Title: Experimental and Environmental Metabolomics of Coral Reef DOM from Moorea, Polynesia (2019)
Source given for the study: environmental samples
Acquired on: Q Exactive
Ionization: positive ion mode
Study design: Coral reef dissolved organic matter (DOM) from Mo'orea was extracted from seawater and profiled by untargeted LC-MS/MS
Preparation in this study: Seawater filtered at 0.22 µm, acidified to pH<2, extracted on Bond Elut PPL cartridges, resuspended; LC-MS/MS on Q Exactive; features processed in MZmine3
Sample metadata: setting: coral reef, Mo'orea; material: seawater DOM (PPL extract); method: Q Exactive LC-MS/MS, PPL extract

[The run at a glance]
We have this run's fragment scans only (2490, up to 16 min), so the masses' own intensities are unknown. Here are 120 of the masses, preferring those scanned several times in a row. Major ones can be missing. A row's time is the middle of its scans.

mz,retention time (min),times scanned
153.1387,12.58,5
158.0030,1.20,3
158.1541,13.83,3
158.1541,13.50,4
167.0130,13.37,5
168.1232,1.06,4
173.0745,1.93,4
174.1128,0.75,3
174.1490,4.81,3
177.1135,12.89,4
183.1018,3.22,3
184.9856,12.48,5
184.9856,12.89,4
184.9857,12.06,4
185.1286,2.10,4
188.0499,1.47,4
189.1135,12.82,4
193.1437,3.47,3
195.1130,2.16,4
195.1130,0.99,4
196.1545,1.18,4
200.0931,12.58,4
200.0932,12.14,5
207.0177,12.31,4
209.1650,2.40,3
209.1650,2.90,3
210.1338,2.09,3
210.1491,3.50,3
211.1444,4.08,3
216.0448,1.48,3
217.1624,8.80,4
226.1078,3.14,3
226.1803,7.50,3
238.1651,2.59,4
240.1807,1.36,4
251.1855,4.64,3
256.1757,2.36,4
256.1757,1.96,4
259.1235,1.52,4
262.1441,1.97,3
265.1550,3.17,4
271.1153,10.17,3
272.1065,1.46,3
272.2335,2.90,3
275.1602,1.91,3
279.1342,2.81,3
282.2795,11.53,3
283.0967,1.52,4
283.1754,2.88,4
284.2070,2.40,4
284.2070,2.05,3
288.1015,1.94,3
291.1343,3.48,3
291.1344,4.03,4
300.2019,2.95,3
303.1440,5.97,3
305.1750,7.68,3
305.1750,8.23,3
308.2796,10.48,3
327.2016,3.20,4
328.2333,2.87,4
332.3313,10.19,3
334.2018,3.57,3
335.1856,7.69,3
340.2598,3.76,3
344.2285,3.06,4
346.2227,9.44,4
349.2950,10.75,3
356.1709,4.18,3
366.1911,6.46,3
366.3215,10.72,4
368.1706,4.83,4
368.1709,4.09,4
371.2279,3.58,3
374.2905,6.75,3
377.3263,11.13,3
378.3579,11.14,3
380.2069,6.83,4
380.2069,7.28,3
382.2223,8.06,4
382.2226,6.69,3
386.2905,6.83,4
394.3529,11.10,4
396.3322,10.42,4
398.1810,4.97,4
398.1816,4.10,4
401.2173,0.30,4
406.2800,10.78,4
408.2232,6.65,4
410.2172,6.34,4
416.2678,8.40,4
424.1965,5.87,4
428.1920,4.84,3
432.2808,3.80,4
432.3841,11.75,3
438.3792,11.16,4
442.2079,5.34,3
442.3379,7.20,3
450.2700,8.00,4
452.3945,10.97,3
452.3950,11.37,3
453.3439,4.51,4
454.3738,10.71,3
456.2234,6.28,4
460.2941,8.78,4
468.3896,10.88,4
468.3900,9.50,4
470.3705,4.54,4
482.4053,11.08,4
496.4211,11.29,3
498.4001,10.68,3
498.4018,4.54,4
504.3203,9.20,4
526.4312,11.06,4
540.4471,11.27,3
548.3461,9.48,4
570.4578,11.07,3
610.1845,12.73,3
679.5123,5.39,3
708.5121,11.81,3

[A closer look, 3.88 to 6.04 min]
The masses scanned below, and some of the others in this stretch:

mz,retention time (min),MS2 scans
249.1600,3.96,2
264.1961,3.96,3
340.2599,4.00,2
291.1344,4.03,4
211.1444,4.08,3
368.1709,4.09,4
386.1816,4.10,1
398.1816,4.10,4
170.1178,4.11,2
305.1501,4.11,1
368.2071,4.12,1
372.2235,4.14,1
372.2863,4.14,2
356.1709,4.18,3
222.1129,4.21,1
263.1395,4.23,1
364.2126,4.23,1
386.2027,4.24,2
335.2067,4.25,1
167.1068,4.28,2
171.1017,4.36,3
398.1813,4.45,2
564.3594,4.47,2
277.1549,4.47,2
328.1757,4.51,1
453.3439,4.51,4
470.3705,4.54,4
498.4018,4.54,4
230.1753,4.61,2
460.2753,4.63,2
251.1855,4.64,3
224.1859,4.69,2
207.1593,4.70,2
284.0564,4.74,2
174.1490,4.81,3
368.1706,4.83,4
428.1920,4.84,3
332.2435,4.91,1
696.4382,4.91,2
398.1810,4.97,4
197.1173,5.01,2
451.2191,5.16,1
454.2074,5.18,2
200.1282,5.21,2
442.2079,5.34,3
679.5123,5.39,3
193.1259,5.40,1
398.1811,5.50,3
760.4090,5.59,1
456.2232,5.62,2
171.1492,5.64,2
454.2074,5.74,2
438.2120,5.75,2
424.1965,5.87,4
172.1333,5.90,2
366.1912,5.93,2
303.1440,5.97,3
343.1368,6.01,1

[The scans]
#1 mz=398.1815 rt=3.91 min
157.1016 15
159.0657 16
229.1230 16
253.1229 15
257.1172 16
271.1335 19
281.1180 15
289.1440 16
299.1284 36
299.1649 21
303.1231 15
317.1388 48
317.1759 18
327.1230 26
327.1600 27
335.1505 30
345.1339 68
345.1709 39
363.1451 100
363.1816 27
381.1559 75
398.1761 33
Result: Assigned product ions: 381.1559 C19H25O8+, 363.1451 C19H23O7+, 345.1339 C19H21O6+. Ion C19H28NO8+, likely [M+NH4]+ of C19H24O8; structure open. Confidence 0.96.

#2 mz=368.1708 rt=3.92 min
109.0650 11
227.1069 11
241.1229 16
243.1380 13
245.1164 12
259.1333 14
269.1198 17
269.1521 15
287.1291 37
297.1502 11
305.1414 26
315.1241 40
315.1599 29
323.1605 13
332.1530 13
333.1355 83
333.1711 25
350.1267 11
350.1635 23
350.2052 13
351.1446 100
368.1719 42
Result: Composition C18H26NO7+; not identified further. Another ion of the same compound would help confirm this.

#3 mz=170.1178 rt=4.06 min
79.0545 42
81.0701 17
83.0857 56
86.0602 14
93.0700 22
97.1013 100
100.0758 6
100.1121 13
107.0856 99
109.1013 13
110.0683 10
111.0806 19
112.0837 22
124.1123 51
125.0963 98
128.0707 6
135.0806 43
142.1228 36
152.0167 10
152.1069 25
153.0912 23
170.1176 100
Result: Composition C9H16NO2+; not identified further. Confidence 1.00.

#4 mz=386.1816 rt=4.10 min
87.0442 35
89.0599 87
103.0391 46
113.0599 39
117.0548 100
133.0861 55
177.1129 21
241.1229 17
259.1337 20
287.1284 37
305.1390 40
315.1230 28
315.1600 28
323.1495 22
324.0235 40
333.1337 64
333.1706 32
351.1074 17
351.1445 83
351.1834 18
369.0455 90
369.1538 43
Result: Ion C18H28NO8+, likely [M+NH4]+ of C18H24O8; structure open. Confidence 0.94.

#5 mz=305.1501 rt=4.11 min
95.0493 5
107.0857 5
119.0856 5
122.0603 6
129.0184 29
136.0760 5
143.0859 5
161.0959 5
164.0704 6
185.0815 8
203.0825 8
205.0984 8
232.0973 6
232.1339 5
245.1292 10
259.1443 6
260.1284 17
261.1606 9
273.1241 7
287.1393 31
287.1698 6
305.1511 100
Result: Assigned ions: 287.1393 C16H19N2O3+, 260.1284 C15H18NO3+, 129.0184 C5H5O4+. Ion C16H21N2O4+, likely [M+H]+ of C16H20N2O4; structure open. Confidence 0.70.
Ranked candidates for C16H20N2O4 [M+H]+:
- O=C1CC2OCC=C3CN4CCC5(C(=O)O)C(N1)C2C3CC45 (0.13)
- something else (0.87)

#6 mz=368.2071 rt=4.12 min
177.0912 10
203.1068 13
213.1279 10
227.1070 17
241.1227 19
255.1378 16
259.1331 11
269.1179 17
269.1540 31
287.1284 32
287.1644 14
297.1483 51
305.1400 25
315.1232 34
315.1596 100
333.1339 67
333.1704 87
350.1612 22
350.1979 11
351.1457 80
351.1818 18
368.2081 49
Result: Fragments: 333.1704 C19H25O5+, 315.1596 C19H23O4+, 297.1483 C19H21O3+. Ion C19H30NO6+, likely [M+NH4]+ of C19H26O6; structure open. Confidence 0.99.

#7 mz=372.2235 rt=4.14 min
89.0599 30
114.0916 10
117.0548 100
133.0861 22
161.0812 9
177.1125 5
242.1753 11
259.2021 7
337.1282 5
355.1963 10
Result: Fragment formulas: 242.1753 C13H24NO3+, 133.0861 C6H13O3+, 117.0548 C5H9O3+, 89.0599 C4H9O2+. Ion C15H34NO9+, likely [M+NH4]+ of C15H30O9; structure open. Confidence 0.98.
Ranked candidates for C15H30O9 [M+NH4]+:
- COC(=O)COCCOCCOCCOCCOCCOCCO (0.46)
- O=C(O)CCOCCOCCOCCOCCOCCOCCO (0.22)
- something else (0.32)

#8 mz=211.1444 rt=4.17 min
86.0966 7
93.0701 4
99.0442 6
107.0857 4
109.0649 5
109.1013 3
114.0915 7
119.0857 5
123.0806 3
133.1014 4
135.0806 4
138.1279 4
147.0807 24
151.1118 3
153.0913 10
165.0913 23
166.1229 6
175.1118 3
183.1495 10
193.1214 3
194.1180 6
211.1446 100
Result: Assigned ions: 183.1495 C10H19N2O+, 165.0913 C10H13O2+, 153.0913 C9H13O2+, 147.0807 C10H11O+, 114.0915 C6H12NO+, 86.0966 C5H12N+. Composition C11H19N2O2+; not identified further. Confidence 1.00.

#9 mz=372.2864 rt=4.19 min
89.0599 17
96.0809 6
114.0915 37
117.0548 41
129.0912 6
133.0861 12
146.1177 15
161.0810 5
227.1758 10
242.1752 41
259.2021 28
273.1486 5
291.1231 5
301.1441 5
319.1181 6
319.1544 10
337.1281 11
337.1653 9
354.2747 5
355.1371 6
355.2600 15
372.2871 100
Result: Ion C19H38N3O4+, likely [M+H]+ of C19H37N3O4; structure open. Confidence 0.99.
Ranked candidates for C19H37N3O4 [M+H]+:
- COC(=O)CCCCCNC(=O)CCCCCNC(=O)CCCCCN (in silico) (0.16)
- something else (0.84)

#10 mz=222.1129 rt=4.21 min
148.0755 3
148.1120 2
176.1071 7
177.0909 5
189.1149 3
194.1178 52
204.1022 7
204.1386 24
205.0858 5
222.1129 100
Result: Composition C12H16NO3+; not identified further. Confidence 1.00.

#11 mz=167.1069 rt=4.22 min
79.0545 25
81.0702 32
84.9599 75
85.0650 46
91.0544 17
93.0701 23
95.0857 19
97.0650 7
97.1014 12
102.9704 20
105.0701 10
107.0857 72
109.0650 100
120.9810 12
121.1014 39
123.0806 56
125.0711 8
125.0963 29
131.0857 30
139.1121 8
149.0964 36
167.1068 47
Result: Fragments: 123.0806 C8H11O+, 109.0650 C7H9O+, 107.0857 C8H11+. Composition C10H15O2+; not identified further. Confidence 1.00.

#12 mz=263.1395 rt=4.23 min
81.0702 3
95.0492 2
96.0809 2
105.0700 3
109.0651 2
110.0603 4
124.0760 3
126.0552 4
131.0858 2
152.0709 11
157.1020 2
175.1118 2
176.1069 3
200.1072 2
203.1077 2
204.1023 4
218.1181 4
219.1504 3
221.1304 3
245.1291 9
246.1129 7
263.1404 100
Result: Composition C14H19N2O3+; not identified further. Confidence 0.96.

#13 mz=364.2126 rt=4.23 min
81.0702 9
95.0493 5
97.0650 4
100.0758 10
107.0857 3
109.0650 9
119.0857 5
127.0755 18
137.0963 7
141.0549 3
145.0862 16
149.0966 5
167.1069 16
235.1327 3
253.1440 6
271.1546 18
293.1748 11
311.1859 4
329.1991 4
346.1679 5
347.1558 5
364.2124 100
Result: Composition C20H30NO5+; not identified further. Confidence 0.98.

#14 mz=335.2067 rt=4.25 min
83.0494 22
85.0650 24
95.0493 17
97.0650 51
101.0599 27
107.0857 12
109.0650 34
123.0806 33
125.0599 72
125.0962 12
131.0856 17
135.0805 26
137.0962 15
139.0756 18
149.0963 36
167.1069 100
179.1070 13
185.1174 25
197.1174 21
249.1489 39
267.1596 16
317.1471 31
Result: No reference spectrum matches. Ranked ion formulas (unconfirmed): C16H31O7+ 0.81. Top candidate: [M+H]+ of C16H30O7. By mass alone: 125.0599 C7H9O2+, 123.0806 C8H11O+, 109.0650 C7H9O+, 101.0599 C5H9O2+, 97.0650 C6H9O+.

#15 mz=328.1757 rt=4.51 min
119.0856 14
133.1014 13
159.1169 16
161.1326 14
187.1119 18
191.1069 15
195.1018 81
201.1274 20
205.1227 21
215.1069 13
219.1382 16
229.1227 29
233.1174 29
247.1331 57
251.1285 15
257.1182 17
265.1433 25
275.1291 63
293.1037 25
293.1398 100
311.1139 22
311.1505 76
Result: Peaks explained: 275.1291 C16H19O4+, 247.1331 C15H19O3+, 195.1018 C11H15O3+. Ion C16H26NO6+, likely [M+NH4]+ of C16H22O6; structure open. Confidence 1.00.

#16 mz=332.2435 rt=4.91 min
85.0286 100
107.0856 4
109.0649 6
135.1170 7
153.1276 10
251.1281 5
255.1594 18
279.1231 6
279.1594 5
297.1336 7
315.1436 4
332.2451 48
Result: Fragment formulas: 255.1594 C14H23O4+, 153.1276 C10H17O+, 135.1170 C10H15+, 85.0286 C4H5O2+. acylcarnitine; CAR 10:0;O; C17H33NO5; [M+H]+.

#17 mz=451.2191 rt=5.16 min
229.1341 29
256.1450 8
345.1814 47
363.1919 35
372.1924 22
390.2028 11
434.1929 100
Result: Tentative composition C21H31N4O7+. Confidence 0.55.

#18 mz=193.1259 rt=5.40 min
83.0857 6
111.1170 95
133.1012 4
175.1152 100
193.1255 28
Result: Assigned product ions: 175.1152 C9H19OS+, 111.1170 C8H15+, 83.0857 C6H11+. Ion C9H21O2S+, likely [M+H]+ of C9H20O2S; structure open. Confidence 0.95.
Ranked candidates for C9H20O2S [M+H]+:
- CCCCCC(O)CC[S+](C)[O-] (in silico) (0.12)
- something else (0.88)

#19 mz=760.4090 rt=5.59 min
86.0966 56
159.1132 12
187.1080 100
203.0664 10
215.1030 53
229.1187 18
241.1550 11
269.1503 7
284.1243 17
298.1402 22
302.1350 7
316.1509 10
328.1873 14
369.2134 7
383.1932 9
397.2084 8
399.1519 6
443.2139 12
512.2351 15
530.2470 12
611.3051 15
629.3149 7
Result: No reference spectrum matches. No formula scored well. By mass alone: 159.1132 C7H15N2O2+, 86.0966 C5H12N+. Commonly read as 86.0966 (leucine or isoleucine immonium), though other structures fit.

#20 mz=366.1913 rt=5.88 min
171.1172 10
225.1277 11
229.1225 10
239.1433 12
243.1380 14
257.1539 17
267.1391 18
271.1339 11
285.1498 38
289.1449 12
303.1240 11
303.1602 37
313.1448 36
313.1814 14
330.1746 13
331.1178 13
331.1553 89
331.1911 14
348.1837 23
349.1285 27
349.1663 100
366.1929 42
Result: Assigned product ions: 331.1553 C19H23O5+, 285.1498 C18H21O3+. Ion C19H28NO6+, likely [M+NH4]+ of C19H24O6; structure open. Confidence 0.97.

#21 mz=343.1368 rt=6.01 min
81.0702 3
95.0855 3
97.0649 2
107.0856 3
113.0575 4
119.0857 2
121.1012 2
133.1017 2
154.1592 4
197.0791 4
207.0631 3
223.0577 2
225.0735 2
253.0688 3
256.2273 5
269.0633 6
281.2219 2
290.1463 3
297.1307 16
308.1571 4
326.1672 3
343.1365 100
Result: Tentative composition C14H24NaO8+. Confidence 0.82.

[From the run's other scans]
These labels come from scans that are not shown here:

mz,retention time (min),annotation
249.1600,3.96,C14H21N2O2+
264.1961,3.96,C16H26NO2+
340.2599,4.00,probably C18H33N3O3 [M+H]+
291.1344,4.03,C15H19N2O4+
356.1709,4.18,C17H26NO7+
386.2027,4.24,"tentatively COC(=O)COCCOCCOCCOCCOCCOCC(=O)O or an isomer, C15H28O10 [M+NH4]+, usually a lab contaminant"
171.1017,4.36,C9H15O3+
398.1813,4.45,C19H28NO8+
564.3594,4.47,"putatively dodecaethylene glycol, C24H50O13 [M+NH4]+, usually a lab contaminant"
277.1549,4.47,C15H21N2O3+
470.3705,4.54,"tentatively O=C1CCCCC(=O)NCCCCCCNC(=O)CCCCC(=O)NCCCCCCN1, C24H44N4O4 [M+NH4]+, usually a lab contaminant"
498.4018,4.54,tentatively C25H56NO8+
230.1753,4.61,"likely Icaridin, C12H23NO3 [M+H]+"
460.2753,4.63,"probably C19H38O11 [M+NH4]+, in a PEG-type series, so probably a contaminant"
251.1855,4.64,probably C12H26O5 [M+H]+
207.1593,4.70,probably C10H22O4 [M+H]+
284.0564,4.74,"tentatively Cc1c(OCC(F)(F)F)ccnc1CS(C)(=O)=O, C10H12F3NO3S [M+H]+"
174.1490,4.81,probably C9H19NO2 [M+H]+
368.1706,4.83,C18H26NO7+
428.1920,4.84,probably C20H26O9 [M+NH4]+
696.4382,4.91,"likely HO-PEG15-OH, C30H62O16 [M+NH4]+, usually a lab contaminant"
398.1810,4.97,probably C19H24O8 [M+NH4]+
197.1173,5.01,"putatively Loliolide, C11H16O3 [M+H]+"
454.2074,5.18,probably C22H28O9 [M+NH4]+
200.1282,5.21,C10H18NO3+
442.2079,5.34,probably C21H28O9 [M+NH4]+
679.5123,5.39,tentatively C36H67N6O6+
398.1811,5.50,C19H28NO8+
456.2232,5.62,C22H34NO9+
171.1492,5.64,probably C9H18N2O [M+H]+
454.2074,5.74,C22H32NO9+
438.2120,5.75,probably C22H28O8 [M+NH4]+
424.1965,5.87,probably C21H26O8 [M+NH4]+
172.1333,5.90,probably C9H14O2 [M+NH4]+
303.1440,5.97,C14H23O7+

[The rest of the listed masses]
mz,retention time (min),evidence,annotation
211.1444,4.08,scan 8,C11H19N2O2+
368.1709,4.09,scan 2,probably C18H26NO7+
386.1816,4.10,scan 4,probably C18H24O8 [M+NH4]+
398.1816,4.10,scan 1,probably C19H24O8 [M+NH4]+
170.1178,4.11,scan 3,C9H16NO2+
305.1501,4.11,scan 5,probably C16H20N2O4 [M+H]+
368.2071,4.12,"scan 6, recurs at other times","probably C19H26O6 [M+NH4]+ (perhaps background, or a peak's tail)"
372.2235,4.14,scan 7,"probably C15H30O9 [M+NH4]+, in a PEG-type series, so probably a contaminant"
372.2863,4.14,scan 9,probably C19H37N3O4 [M+H]+
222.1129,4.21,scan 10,C12H16NO3+
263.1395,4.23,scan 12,C14H19N2O3+
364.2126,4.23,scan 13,C20H30NO5+
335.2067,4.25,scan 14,unassigned
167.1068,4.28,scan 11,C10H15O2+
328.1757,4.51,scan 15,probably C16H22O6 [M+NH4]+
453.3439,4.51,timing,"probably [M+H]+ of the molecule that gives 470.3705 (tentatively O=C1CCCCC(=O)NCCCCCCNC(=O)CCCCC(=O)NCCCCCCN1), usually a lab contaminant"
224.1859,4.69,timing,probably [M+NH4]+ of the molecule that gives 207.1593 (C10H22O4)
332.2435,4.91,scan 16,"CAR 10:0;O, C17H33NO5 [M+H]+"
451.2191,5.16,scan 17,tentatively C21H31N4O7+
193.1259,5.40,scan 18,probably C9H20O2S [M+H]+
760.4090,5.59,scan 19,unassigned
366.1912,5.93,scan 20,probably C19H24O6 [M+NH4]+
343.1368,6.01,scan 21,tentatively C14H24NaO8+

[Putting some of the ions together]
- At 4.54 min, 2 masses probably come from one molecule, tentatively O=C1CCCCC(=O)NCCCCCCNC(=O)CCCCC(=O)NCCCCCCN1 (C24H44N4O4), usually a lab contaminant: 470.3705 [M+NH4]+ and 453.3439 [M+H]+.
- At 4.70 min, 2 masses probably come from one molecule, C10H22O4: 207.1593 [M+H]+ and 224.1859 [M+NH4]+.